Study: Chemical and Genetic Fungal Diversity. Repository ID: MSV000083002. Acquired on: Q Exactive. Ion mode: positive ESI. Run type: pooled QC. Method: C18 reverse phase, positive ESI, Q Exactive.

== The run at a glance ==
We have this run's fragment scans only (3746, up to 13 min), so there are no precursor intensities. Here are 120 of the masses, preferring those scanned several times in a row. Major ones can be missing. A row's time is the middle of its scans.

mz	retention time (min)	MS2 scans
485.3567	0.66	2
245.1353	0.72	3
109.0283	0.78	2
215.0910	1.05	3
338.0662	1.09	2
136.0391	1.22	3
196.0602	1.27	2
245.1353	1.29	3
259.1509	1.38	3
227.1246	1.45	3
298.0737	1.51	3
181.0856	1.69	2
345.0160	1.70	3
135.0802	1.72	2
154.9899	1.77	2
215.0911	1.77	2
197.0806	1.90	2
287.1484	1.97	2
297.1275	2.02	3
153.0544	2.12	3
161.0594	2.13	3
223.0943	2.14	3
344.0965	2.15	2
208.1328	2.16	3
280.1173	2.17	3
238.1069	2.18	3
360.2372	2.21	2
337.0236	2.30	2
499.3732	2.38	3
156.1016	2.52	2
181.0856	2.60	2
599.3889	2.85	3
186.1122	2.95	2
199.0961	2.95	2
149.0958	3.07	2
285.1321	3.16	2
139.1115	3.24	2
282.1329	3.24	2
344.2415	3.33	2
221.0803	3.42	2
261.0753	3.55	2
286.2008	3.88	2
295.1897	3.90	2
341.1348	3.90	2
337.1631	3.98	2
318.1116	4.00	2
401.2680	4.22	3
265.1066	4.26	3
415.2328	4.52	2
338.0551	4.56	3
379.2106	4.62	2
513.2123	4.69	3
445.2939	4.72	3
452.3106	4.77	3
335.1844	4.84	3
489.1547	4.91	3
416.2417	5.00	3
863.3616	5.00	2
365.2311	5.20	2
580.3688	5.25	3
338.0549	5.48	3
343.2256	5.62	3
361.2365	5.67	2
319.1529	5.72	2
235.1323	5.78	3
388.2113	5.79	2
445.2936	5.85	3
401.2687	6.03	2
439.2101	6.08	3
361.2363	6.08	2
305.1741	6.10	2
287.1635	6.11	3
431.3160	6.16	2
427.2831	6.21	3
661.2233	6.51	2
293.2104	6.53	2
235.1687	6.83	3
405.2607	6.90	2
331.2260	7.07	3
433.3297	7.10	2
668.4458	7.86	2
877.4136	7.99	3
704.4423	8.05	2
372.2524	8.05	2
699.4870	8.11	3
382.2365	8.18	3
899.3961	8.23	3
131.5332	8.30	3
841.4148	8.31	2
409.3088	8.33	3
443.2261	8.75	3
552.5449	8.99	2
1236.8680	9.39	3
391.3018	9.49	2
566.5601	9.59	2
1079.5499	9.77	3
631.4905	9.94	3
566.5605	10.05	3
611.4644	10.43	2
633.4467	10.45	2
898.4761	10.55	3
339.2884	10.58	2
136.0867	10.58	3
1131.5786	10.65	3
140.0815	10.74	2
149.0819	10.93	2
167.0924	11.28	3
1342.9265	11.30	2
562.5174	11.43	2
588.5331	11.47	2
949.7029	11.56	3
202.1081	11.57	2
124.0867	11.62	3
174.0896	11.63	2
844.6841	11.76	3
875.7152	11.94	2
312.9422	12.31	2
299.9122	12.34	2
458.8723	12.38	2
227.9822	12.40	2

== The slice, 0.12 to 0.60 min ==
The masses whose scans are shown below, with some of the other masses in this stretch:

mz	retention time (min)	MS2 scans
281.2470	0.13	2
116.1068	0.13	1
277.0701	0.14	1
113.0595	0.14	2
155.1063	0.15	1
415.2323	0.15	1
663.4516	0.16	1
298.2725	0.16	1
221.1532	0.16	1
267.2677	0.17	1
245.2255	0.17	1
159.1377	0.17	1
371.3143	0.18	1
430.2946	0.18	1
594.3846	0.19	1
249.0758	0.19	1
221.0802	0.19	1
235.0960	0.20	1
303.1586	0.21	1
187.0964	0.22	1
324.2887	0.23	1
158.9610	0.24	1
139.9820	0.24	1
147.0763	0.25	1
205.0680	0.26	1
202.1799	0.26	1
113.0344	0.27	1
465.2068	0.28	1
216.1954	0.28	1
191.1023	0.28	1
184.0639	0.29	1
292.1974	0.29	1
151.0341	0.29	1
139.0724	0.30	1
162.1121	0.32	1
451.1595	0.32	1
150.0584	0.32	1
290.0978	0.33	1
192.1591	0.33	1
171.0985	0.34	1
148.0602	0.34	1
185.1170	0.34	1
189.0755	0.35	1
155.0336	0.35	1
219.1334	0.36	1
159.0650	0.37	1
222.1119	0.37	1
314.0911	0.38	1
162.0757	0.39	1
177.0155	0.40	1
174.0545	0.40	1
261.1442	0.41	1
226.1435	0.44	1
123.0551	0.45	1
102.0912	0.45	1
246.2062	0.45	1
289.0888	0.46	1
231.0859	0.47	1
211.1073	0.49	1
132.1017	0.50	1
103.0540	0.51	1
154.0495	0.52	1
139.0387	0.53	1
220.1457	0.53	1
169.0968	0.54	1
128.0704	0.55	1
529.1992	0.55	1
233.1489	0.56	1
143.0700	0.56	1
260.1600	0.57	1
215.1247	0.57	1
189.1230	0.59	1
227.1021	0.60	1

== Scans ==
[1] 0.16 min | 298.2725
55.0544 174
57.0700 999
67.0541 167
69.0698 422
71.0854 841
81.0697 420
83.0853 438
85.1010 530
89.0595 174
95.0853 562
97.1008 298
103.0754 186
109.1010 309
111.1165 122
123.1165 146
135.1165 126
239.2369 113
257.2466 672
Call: Ion formula C18H36NO2+; adduct and structure open. (p = 1.00).
Peaks:
  m/z 55.0544 C4H7+
  m/z 57.0700 C4H9+
  m/z 67.0541 C5H7+
  m/z 69.0698 C5H9+
  m/z 71.0854 C5H11+
  m/z 81.0697 C6H9+
  m/z 83.0853 C6H11+
  m/z 85.1010 C6H13+
  m/z 95.0853 C7H11+
  m/z 97.1008 C7H13+
  m/z 103.0754 C5H11O2+
  m/z 109.1010 C8H13+
  m/z 111.1165 C8H15+
  m/z 123.1165 C9H15+
  m/z 135.1165 C10H15+
  m/z 239.2369 C16H31O+
  m/z 257.2466 C16H33O2+

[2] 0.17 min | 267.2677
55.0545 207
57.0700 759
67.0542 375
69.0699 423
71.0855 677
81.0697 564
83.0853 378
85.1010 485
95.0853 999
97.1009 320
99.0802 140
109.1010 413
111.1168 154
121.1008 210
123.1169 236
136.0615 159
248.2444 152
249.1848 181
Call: Ion formula C18H35O+; adduct and structure open. (p = 1.00). Likely class: Fatty Acyls.
Peaks:
  m/z 55.0545 C4H7+
  m/z 57.0700 C4H9+
  m/z 67.0542 C5H7+
  m/z 69.0699 C5H9+
  m/z 71.0855 C5H11+
  m/z 81.0697 C6H9+
  m/z 83.0853 C6H11+
  m/z 85.1010 C6H13+
  m/z 95.0853 C7H11+
  m/z 97.1009 C7H13+
  m/z 99.0802 C6H11O+
  m/z 109.1010 C8H13+
  m/z 111.1168 C8H15+
  m/z 121.1008 C9H13+
  m/z 123.1169 C9H15+

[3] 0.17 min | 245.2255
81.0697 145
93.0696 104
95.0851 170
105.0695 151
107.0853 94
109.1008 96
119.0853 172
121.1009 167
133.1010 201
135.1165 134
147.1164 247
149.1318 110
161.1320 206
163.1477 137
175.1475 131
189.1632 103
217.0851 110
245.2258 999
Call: Level 4: C18H29+.
Peaks:
  m/z 81.0697 C6H9+
  m/z 93.0696 C7H9+
  m/z 95.0851 C7H11+
  m/z 105.0695 C8H9+
  m/z 107.0853 C8H11+
  m/z 109.1008 C8H13+
  m/z 119.0853 C9H11+
  m/z 121.1009 C9H13+
  m/z 133.1010 C10H13+
  m/z 135.1165 C10H15+
  m/z 147.1164 C11H15+
  m/z 149.1318 C11H17+
  m/z 161.1320 C12H17+
  m/z 163.1477 C12H19+
  m/z 175.1475 C13H19+
  m/z 189.1632 C14H21+
  m/z 245.2258 C18H29+ (precursor)

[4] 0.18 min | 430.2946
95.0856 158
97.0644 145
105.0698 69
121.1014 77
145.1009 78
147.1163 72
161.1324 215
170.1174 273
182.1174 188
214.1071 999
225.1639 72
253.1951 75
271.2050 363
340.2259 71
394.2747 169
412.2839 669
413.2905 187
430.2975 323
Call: C26H39NO4, [M+H]+: CC1CC(C)CC2C=CC(C3(C)OC3C)C(C(=O)c3c(O)c(C(C)CC)n(C)c3O)C12 or an isomer (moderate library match).
Peaks:
  m/z 95.0856 C7H11+
  m/z 97.0644 C6H9O+
  m/z 105.0698 C8H9+
  m/z 121.1014 C9H13+
  m/z 145.1009 C11H13+
  m/z 147.1163 C11H15+
  m/z 161.1324 C12H17+
  m/z 170.1174 C9H16NO2+
  m/z 182.1174 C10H16NO2+
  m/z 214.1071 C10H16NO4+
  m/z 225.1639 C17H21+
  m/z 340.2259 C22H30NO2+
  m/z 394.2747 C26H36NO2+
  m/z 412.2839 C26H38NO3+
  m/z 430.2975 C26H40NO4+ (precursor)

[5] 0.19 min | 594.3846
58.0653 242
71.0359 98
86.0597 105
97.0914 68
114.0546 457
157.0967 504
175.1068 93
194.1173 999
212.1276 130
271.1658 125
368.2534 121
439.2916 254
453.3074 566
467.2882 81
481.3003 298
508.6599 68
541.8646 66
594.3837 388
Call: Likely formula C30H51N5O7 ([M+H]+, ion C30H52N5O7+). (p = 0.99). Likely class: Peptidomimetics.
Peaks:
  m/z 58.0653 C3H8N+
  m/z 86.0597 C4H8NO+
  m/z 114.0546 C5H8NO2+
  m/z 157.0967 C7H13N2O2+
  m/z 175.1068 C7H15N2O3+
  m/z 194.1173 C11H16NO2+
  m/z 212.1276 C11H18NO3+
  m/z 271.1658 C13H23N2O4+
  m/z 368.2534 C19H34N3O4+
  m/z 439.2916 C22H39N4O5+
  m/z 467.2882 C28H39N2O4+
  m/z 481.3003 C24H41N4O6+
  m/z 594.3837 C30H52N5O7+ (precursor)

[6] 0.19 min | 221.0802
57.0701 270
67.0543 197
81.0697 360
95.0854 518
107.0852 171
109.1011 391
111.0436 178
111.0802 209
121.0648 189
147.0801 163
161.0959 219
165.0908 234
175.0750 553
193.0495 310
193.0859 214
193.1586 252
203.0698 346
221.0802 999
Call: Ion formula C12H13O4+; adduct and structure open. (p = 0.99).
Peaks:
  m/z 57.0701 C4H9+
  m/z 67.0543 C5H7+
  m/z 81.0697 C6H9+
  m/z 107.0852 C8H11+
  m/z 111.0436 C6H7O2+
  m/z 121.0648 C8H9O+
  m/z 147.0801 C10H11O+
  m/z 165.0908 C10H13O2+
  m/z 175.0750 C11H11O2+
  m/z 193.0495 C10H9O4+
  m/z 193.0859 C11H13O3+
  m/z 203.0698 C12H11O3+
  m/z 221.0802 C12H13O4+ (precursor)

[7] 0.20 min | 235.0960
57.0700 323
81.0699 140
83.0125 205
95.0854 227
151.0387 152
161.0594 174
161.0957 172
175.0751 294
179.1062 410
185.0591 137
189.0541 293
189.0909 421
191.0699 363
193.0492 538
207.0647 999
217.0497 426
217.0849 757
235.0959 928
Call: Ion formula C13H15O4+; adduct and structure open. (p = 1.00).
Peaks:
  m/z 57.0700 C4H9+
  m/z 81.0699 C6H9+
  m/z 83.0125 C4H3O2+
  m/z 95.0854 C7H11+
  m/z 151.0387 C8H7O3+
  m/z 161.0594 C10H9O2+
  m/z 161.0957 C11H13O+
  m/z 175.0751 C11H11O2+
  m/z 179.1062 C11H15O2+
  m/z 185.0591 C12H9O2+
  m/z 189.0541 C11H9O3+
  m/z 189.0909 C12H13O2+
  m/z 191.0699 C11H11O3+
  m/z 193.0492 C10H9O4+
  m/z 207.0647 C11H11O4+
  m/z 217.0849 C13H13O3+
  m/z 235.0959 C13H15O4+ (precursor)

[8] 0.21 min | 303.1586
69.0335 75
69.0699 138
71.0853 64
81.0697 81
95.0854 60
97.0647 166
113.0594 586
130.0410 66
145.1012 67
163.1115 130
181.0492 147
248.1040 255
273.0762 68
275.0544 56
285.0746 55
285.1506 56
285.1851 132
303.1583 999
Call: Best ion formula, uncertain: C18H23O4+. (p = 0.76).
Peaks:
  m/z 69.0335 C4H5O+
  m/z 69.0699 C5H9+
  m/z 71.0853 C5H11+
  m/z 81.0697 C6H9+
  m/z 95.0854 C7H11+
  m/z 97.0647 C6H9O+
  m/z 113.0594 C6H9O2+
  m/z 130.0410 C9H6O+•
  m/z 145.1012 C11H13+
  m/z 163.1115 C11H15O+
  m/z 181.0492 C9H9O4+
  m/z 248.1040 C14H16O4+•
  m/z 303.1583 C18H23O4+ (precursor)

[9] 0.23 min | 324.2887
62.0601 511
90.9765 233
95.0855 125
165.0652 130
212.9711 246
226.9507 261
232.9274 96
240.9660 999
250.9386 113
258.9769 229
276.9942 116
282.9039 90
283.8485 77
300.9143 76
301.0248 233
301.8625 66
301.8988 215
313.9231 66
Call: N-acylethanolamine; NAE 18:2; C20H37NO2; [M+H]+. Double-bond position and branching are not determined.
Peaks:
  m/z 62.0601 C2H8NO+
  m/z 95.0855 C7H11+

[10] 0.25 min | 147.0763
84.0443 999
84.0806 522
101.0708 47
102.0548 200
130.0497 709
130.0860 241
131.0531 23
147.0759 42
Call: Level 2: Glutamine | C5H10N2O3 | [M+H]+ | NC(=O)CCC(N)C(=O)O. Compound class: Carboxylic acids and derivatives.
Peaks:
  m/z 84.0443 C4H6NO+
  m/z 101.0708 C4H9N2O+
  m/z 102.0548 C4H8NO2+
  m/z 130.0497 C5H8NO3+
  m/z 147.0759 C5H11N2O3+ (precursor)

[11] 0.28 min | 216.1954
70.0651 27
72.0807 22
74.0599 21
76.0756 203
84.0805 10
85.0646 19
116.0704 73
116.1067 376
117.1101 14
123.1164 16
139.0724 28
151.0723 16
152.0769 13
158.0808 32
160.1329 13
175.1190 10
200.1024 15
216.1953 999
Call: Likely formula C12H25NO2 ([M+H]+, ion C12H26NO2+). (p = 0.98).
Candidates for C12H25NO2 [M+H]+, with the chance of each:
  1-(2-hydroxypropyl)-2,2,6,6-tetramethylpiperidin-4-ol, CC(O)CN1C(C)(C)CC(O)CC1(C)C: 0.11
  1-(3-hydroxypropyl)-2,2,6,6-tetramethylpiperidin-4-ol, CC1(C)CC(O)CC(C)(C)N1CCCO (in silico): 0.08
  other: 0.81
Peaks:
  m/z 70.0651 C4H8N+
  m/z 72.0807 C4H10N+
  m/z 74.0599 C3H8NO+
  m/z 76.0756 C3H10NO+
  m/z 85.0646 C5H9O+
  m/z 116.0704 C5H10NO2+
  m/z 116.1067 C6H14NO+
  m/z 123.1164 C9H15+
  m/z 216.1953 C12H26NO2+ (precursor)

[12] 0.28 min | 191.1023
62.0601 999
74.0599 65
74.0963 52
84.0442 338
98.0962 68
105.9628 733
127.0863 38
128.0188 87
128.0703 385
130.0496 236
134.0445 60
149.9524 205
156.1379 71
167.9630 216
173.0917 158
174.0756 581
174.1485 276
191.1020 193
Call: Likely formula C7H14N2O4 ([M+H]+, ion C7H15N2O4+). (p = 0.98). Likely class: Carboxylic acids and derivatives.
Candidates for C7H14N2O4 [M+H]+, with the chance of each:
  n5-(2-hydroxyethyl)-l-glutamine, NC(CCC(=O)NCCO)C(=O)O: 0.23
  2-amino-5-(2-aminoethoxy)-5-oxopentanoic acid, NCCOC(=O)CCC(N)C(=O)O: 0.09
  other: 0.68
Peaks:
  m/z 62.0601 C2H8NO+
  m/z 74.0599 C3H8NO+
  m/z 74.0963 C4H12N+
  m/z 84.0442 C4H6NO+
  m/z 98.0962 C6H12N+
  m/z 128.0703 C6H10NO2+
  m/z 130.0496 C5H8NO3+
  m/z 134.0445 C4H8NO4+
  m/z 173.0917 C7H13N2O3+
  m/z 174.0756 C7H12NO4+
  m/z 191.1020 C7H15N2O4+ (precursor)

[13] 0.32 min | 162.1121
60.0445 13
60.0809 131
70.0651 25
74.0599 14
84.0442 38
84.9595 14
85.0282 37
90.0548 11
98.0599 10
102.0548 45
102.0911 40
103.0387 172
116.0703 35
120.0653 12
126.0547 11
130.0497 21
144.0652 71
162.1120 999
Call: Ion formula C7H16NO3+; adduct and structure open. (p = 1.00).
Peaks:
  m/z 60.0445 C2H6NO+
  m/z 60.0809 C3H10N+
  m/z 70.0651 C4H8N+
  m/z 74.0599 C3H8NO+
  m/z 84.0442 C4H6NO+
  m/z 85.0282 C4H5O2+
  m/z 90.0548 C3H8NO2+
  m/z 98.0599 C5H8NO+
  m/z 102.0548 C4H8NO2+
  m/z 102.0911 C5H12NO+
  m/z 103.0387 C4H7O3+
  m/z 116.0703 C5H10NO2+
  m/z 120.0653 C4H10NO3+
  m/z 162.1120 C7H16NO3+ (precursor)

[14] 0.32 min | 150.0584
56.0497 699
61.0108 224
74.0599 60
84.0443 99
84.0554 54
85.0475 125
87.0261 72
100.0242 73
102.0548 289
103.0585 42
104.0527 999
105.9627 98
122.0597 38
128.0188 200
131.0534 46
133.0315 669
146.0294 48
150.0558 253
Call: Tentative: Methionine (C5H11NO2S, [M+H]+), CSCCC(N)C(=O)O, or a close isomer.
Peaks:
  m/z 56.0497 C3H6N+
  m/z 61.0108 C2H5S+
  m/z 74.0599 C3H8NO+
  m/z 84.0443 C4H6NO+
  m/z 87.0261 C4H7S+
  m/z 102.0548 C4H8NO2+
  m/z 104.0527 C4H10NS+
  m/z 133.0315 C5H9O2S+

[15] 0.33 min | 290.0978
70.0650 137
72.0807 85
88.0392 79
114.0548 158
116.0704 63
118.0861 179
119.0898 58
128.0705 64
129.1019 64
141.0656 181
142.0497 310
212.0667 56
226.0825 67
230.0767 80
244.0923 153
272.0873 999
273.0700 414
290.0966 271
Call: Ion formula C10H16N3O7+; adduct and structure open. (p = 0.98).
Peaks:
  m/z 70.0650 C4H8N+
  m/z 72.0807 C4H10N+
  m/z 88.0392 C3H6NO2+
  m/z 114.0548 C5H8NO2+
  m/z 116.0704 C5H10NO2+
  m/z 118.0861 C5H12NO2+
  m/z 128.0705 C6H10NO2+
  m/z 129.1019 C6H13N2O+
  m/z 141.0656 C6H9N2O2+
  m/z 142.0497 C6H8NO3+
  m/z 212.0667 C8H10N3O4+
  m/z 226.0825 C9H12N3O4+
  m/z 230.0767 C8H12N3O5+
  m/z 244.0923 C9H14N3O5+
  m/z 272.0873 C10H14N3O6+
  m/z 273.0700 C10H13N2O7+
  m/z 290.0966 C10H16N3O7+ (precursor)

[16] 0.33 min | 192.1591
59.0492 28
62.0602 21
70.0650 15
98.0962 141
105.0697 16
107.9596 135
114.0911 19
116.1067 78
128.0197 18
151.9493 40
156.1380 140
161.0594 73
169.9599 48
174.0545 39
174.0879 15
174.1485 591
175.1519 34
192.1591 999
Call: Likely formula C9H21NO3 ([M+H]+, ion C9H22NO3+). (p = 0.99).
Candidates for C9H21NO3 [M+H]+, with the chance of each:
  Triisopropanolamine, CC(O)CN(CC(C)O)CC(C)O: 0.42
  1-[2-hydroxypropan-2-yl(1-hydroxypropyl)amino]propan-1-ol, CCC(O)N(C(O)CC)C(C)(C)O: 0.05
  other: 0.53
Peaks:
  m/z 59.0492 C3H7O+
  m/z 98.0962 C6H12N+
  m/z 116.1067 C6H14NO+
  m/z 156.1380 C9H18NO+
  m/z 174.1485 C9H20NO2+
  m/z 192.1591 C9H22NO3+ (precursor)

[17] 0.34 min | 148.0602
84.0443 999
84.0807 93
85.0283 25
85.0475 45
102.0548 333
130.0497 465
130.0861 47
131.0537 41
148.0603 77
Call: C5H9NO4, seen as [M+H]+. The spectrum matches glutamic acid, NC(CCC(=O)O)C(=O)O (MSI level 2).
Peaks:
  m/z 84.0443 C4H6NO+
  m/z 85.0283 C4H5O2+
  m/z 102.0548 C4H8NO2+
  m/z 130.0497 C5H8NO3+
  m/z 148.0603 C5H10NO4+ (precursor)

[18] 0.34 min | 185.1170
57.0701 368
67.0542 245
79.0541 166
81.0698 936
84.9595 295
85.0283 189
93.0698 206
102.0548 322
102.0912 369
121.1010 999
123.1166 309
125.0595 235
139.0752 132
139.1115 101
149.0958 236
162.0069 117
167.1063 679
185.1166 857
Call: Likely formula C10H16O3 ([M+H]+, ion C10H17O3+). (p = 0.90).
Peaks:
  m/z 57.0701 C4H9+
  m/z 67.0542 C5H7+
  m/z 79.0541 C6H7+
  m/z 81.0698 C6H9+
  m/z 85.0283 C4H5O2+
  m/z 93.0698 C7H9+
  m/z 121.1010 C9H13+
  m/z 123.1166 C9H15+
  m/z 125.0595 C7H9O2+
  m/z 139.0752 C8H11O2+
  m/z 139.1115 C9H15O+
  m/z 149.0958 C10H13O+
  m/z 167.1063 C10H15O2+
  m/z 185.1166 C10H17O3+ (precursor)

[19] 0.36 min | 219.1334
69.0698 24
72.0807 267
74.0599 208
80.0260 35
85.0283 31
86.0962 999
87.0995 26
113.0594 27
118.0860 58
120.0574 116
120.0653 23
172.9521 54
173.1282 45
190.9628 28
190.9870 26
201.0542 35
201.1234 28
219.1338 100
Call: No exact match. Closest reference: gamma-Glutamyl-2-aminobutyric acid, CCC(NC(=O)CCC(N)C(=O)O)C(=O)O ([M+H]+ 233.1132), shifted by -13.9793 (+H2 -O). Likely C9H18N2O4, observed as [M+H]+. Treat the relationship as a lead only.
Peaks:
  m/z 69.0698 C5H9+
  m/z 72.0807 C4H10N+
  m/z 74.0599 C3H8NO+
  m/z 86.0962 C5H12N+
  m/z 118.0860 C5H12NO2+
  m/z 120.0653 C4H10NO3+
  m/z 173.1282 C8H17N2O2+
  m/z 219.1338 C9H19N2O4+ (precursor)

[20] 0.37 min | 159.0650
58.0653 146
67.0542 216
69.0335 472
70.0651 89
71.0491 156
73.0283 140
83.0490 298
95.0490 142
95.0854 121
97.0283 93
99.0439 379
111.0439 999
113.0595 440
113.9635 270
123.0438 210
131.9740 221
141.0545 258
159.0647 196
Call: Ion formula C7H11O4+; adduct and structure open. (p = 1.00).
Peaks:
  m/z 67.0542 C5H7+
  m/z 69.0335 C4H5O+
  m/z 71.0491 C4H7O+
  m/z 73.0283 C3H5O2+
  m/z 83.0490 C5H7O+
  m/z 95.0490 C6H7O+
  m/z 97.0283 C5H5O2+
  m/z 99.0439 C5H7O2+
  m/z 111.0439 C6H7O2+
  m/z 113.0595 C6H9O2+
  m/z 123.0438 C7H7O2+
  m/z 141.0545 C7H9O3+
  m/z 159.0647 C7H11O4+ (precursor)

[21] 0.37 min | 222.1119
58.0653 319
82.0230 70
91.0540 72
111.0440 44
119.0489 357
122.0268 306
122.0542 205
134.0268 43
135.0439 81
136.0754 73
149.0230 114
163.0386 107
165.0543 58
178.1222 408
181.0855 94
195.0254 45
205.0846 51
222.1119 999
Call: Ion formula C12H16NO3+; adduct and structure open. (p = 1.00).
Peaks:
  m/z 91.0540 C7H7+
  m/z 111.0440 C6H7O2+
  m/z 119.0489 C8H7O+
  m/z 135.0439 C8H7O2+
  m/z 149.0230 C8H5O3+
  m/z 163.0386 C9H7O3+
  m/z 165.0543 C9H9O3+
  m/z 178.1222 C11H16NO+
  m/z 181.0855 C10H13O3+
  m/z 205.0846 C12H13O3+
  m/z 222.1119 C12H16NO3+ (precursor)

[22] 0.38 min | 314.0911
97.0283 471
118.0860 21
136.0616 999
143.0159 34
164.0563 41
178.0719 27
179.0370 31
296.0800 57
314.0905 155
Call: Neutral formula C11H15N5O4S ([M+H]+); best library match 5'-Deoxy-5'-(methylsulfinyl)adenosine, SMILES c1nc(N)c2ncn(C3OC(CS(C)=O)C(O)C3O)c2n1. Belongs to 5'-deoxyribonucleosides.
Peaks:
  m/z 97.0283 C5H5O2+
  m/z 136.0616 C5H6N5+ protonated adenine
  m/z 143.0159 C6H7O2S+
  m/z 164.0563 C6H6N5O+
  m/z 178.0719 C7H8N5O+
  m/z 314.0905 C11H16N5O4S+ (precursor)

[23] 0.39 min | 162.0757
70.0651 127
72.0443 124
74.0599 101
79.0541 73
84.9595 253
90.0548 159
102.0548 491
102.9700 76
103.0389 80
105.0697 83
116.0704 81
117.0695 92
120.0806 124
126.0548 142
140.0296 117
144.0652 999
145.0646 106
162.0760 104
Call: Likely formula C6H11NO4 ([M+H]+, ion C6H12NO4+). (p = 0.90).
Peaks:
  m/z 70.0651 C4H8N+
  m/z 72.0443 C3H6NO+
  m/z 74.0599 C3H8NO+
  m/z 90.0548 C3H8NO2+
  m/z 102.0548 C4H8NO2+
  m/z 103.0389 C4H7O3+
  m/z 116.0704 C5H10NO2+
  m/z 126.0548 C6H8NO2+
  m/z 144.0652 C6H10NO3+
  m/z 162.0760 C6H12NO4+ (precursor)

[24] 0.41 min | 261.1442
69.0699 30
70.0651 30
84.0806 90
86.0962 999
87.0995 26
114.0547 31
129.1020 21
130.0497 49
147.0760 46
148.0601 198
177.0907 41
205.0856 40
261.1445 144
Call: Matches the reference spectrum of Leu-Glu. Formula C11H20N2O5, ion [M+H]+, structure CC(C)CC(N)C(=O)NC(CCC(=O)O)C(=O)O. Regioisomers cannot be ruled out by MS2. Belongs to Carboxylic acids and derivatives.
Peaks:
  m/z 69.0699 C5H9+
  m/z 70.0651 C4H8N+
  m/z 84.0806 C5H10N+
  m/z 86.0962 C5H12N+
  m/z 129.1020 C6H13N2O+
  m/z 130.0497 C5H8NO3+
  m/z 147.0760 C5H11N2O3+
  m/z 148.0601 C5H10NO4+
  m/z 261.1445 C11H21N2O5+ (precursor)

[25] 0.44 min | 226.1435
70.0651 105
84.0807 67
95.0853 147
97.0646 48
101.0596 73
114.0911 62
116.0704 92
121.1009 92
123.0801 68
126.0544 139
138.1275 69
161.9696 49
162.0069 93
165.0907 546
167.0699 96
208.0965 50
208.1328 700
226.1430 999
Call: Likely formula C12H19NO3 ([M+H]+, ion C12H20NO3+). (p = 0.87).
Peaks:
  m/z 70.0651 C4H8N+
  m/z 84.0807 C5H10N+
  m/z 95.0853 C7H11+
  m/z 97.0646 C6H9O+
  m/z 101.0596 C5H9O2+
  m/z 114.0911 C6H12NO+
  m/z 116.0704 C5H10NO2+
  m/z 121.1009 C9H13+
  m/z 123.0801 C8H11O+
  m/z 126.0544 C6H8NO2+
  m/z 138.1275 C9H16N+
  m/z 165.0907 C10H13O2+
  m/z 167.0699 C9H11O3+
  m/z 208.1328 C12H18NO2+
  m/z 226.1430 C12H20NO3+ (precursor)

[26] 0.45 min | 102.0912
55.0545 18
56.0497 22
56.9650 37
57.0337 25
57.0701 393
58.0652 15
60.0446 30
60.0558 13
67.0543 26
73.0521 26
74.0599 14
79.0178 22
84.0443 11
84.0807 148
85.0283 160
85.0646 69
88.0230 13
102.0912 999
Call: Ion formula C5H12NO+; adduct and structure open. (p = 1.00).
Peaks:
  m/z 55.0545 C4H7+
  m/z 56.0497 C3H6N+
  m/z 57.0337 C3H5O+
  m/z 57.0701 C4H9+
  m/z 60.0446 C2H6NO+
  m/z 67.0543 C5H7+
  m/z 84.0807 C5H10N+
  m/z 85.0646 C5H9O+
  m/z 102.0912 C5H12NO+ (precursor)

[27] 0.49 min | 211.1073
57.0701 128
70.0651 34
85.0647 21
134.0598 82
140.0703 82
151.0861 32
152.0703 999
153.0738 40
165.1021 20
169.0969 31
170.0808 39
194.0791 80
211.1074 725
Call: Ion formula C10H15N2O3+; adduct and structure open. (p = 1.00).
Candidates for C10H14N2O3 [M+H]+, with the chance of each:
  CC(=O)NCc1c(CO)cnc(C)c1O: 0.14
  CC(=O)NCc1c(O)c(=O)cc(C)n1C: 0.05
  other: 0.81
Peaks:
  m/z 57.0701 C4H9+
  m/z 134.0598 C8H8NO+
  m/z 140.0703 C7H10NO2+
  m/z 152.0703 C8H10NO2+
  m/z 211.1074 C10H15N2O3+ (precursor)

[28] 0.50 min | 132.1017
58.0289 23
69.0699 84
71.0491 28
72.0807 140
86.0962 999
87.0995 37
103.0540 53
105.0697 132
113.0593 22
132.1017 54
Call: Ion formula C6H14NO2+; adduct and structure open. May be an in-source fragment. (p = 1.00).
Peaks:
  m/z 69.0699 C5H9+
  m/z 72.0807 C4H10N+
  m/z 86.0962 C5H12N+
  m/z 132.1017 C6H14NO2+ (precursor)

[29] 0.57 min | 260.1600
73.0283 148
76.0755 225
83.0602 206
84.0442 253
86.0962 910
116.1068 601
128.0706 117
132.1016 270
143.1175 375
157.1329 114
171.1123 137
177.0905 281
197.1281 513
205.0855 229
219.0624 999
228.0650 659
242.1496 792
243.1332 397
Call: Likely formula C11H21N3O4 ([M+H]+, ion C11H22N3O4+). (p = 0.99).
Peaks:
  m/z 73.0283 C3H5O2+
  m/z 76.0755 C3H10NO+
  m/z 83.0602 C4H7N2+
  m/z 84.0442 C4H6NO+
  m/z 86.0962 C5H12N+
  m/z 116.1068 C6H14NO+
  m/z 128.0706 C6H10NO2+
  m/z 132.1016 C6H14NO2+
  m/z 143.1175 C7H15N2O+
  m/z 157.1329 C8H17N2O+
  m/z 171.1123 C8H15N2O2+
  m/z 197.1281 C10H17N2O2+
  m/z 242.1496 C11H20N3O3+
  m/z 243.1332 C11H19N2O4+

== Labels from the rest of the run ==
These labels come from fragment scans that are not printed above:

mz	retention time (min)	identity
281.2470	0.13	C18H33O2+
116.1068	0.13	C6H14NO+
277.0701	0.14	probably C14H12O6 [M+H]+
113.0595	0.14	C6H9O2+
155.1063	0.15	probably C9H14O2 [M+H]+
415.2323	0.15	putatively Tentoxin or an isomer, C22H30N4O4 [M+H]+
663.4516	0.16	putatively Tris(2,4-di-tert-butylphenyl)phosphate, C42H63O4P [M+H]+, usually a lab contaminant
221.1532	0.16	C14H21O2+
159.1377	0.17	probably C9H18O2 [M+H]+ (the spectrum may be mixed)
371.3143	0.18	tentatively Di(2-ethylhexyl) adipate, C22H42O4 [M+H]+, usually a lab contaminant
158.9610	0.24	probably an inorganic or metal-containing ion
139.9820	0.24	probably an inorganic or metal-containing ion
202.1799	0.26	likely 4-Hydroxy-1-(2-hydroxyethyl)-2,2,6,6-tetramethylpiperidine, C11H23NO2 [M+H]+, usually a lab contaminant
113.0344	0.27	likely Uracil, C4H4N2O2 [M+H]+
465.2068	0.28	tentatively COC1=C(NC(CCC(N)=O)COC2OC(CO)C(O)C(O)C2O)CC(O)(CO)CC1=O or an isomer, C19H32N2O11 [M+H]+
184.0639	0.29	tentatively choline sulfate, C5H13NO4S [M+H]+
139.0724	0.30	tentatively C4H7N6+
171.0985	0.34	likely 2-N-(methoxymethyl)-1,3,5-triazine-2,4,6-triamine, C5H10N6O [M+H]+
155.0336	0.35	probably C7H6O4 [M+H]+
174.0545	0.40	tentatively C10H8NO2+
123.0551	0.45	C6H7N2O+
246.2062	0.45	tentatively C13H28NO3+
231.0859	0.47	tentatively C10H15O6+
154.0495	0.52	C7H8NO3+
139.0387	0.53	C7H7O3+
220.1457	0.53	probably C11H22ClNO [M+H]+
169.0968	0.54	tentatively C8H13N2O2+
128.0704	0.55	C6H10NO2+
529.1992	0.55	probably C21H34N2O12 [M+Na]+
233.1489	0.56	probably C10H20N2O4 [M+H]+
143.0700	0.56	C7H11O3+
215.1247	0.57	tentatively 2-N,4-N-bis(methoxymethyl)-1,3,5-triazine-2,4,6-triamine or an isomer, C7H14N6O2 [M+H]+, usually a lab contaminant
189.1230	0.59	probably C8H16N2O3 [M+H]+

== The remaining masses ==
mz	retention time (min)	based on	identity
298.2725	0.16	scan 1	C18H36NO2+
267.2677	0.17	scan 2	C18H35O+
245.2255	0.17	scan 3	C18H29+
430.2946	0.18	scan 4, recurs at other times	tentatively CCC(C)c1c(O)c(C(=O)C2C3C(C)CC(C)CC3C=CC2C2(C)OC2C)c(O)n1C or an isomer, C26H39NO4 [M+H]+ (perhaps background, or a peak's tail)
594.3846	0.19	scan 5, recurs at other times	probably C30H51N5O7 [M+H]+ (perhaps background, or a peak's tail)
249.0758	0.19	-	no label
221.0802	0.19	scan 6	C12H13O4+
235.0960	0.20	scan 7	C13H15O4+
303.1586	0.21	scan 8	tentatively C18H23O4+
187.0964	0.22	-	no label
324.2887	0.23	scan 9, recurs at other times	NAE 18:2, C20H37NO2 [M+H]+ (perhaps background, or a peak's tail)
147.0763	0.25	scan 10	putatively Glutamine, C5H10N2O3 [M+H]+
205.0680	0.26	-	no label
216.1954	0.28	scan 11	probably C12H25NO2 [M+H]+
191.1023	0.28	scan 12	probably C7H14N2O4 [M+H]+
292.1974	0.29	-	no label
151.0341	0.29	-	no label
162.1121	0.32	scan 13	C7H16NO3+
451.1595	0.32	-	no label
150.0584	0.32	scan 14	tentatively Methionine or an isomer, C5H11NO2S [M+H]+
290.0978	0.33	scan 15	C10H16N3O7+
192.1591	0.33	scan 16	probably C9H21NO3 [M+H]+
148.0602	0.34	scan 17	putatively glutamic acid, C5H9NO4 [M+H]+
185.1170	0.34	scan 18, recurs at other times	probably C10H16O3 [M+H]+ (perhaps background, or a peak's tail)
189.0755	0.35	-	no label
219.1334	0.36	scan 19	probably C9H18N2O4 [M+H]+
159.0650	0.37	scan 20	C7H11O4+
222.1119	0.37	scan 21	C12H16NO3+
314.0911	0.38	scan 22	putatively 5'-Deoxy-5'-(methylsulfinyl)adenosine, C11H15N5O4S [M+H]+
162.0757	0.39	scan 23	probably C6H11NO4 [M+H]+
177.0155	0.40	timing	probably [M+Na]+ of the molecule that gives 155.0336 (C7H6O4)
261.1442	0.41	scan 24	putatively Leu-Glu or an isomer, C11H20N2O5 [M+H]+
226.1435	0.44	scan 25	probably C12H19NO3 [M+H]+
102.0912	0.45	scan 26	C5H12NO+
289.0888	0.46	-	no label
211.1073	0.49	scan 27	C10H15N2O3+
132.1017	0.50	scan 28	C6H14NO2+
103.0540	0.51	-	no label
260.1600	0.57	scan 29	probably C11H21N3O4 [M+H]+
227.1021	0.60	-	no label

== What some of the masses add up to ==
- At 0.35 min, 2 masses probably come from one molecule, C7H6O4: 155.0336 [M+H]+ and 177.0155 [M+Na]+.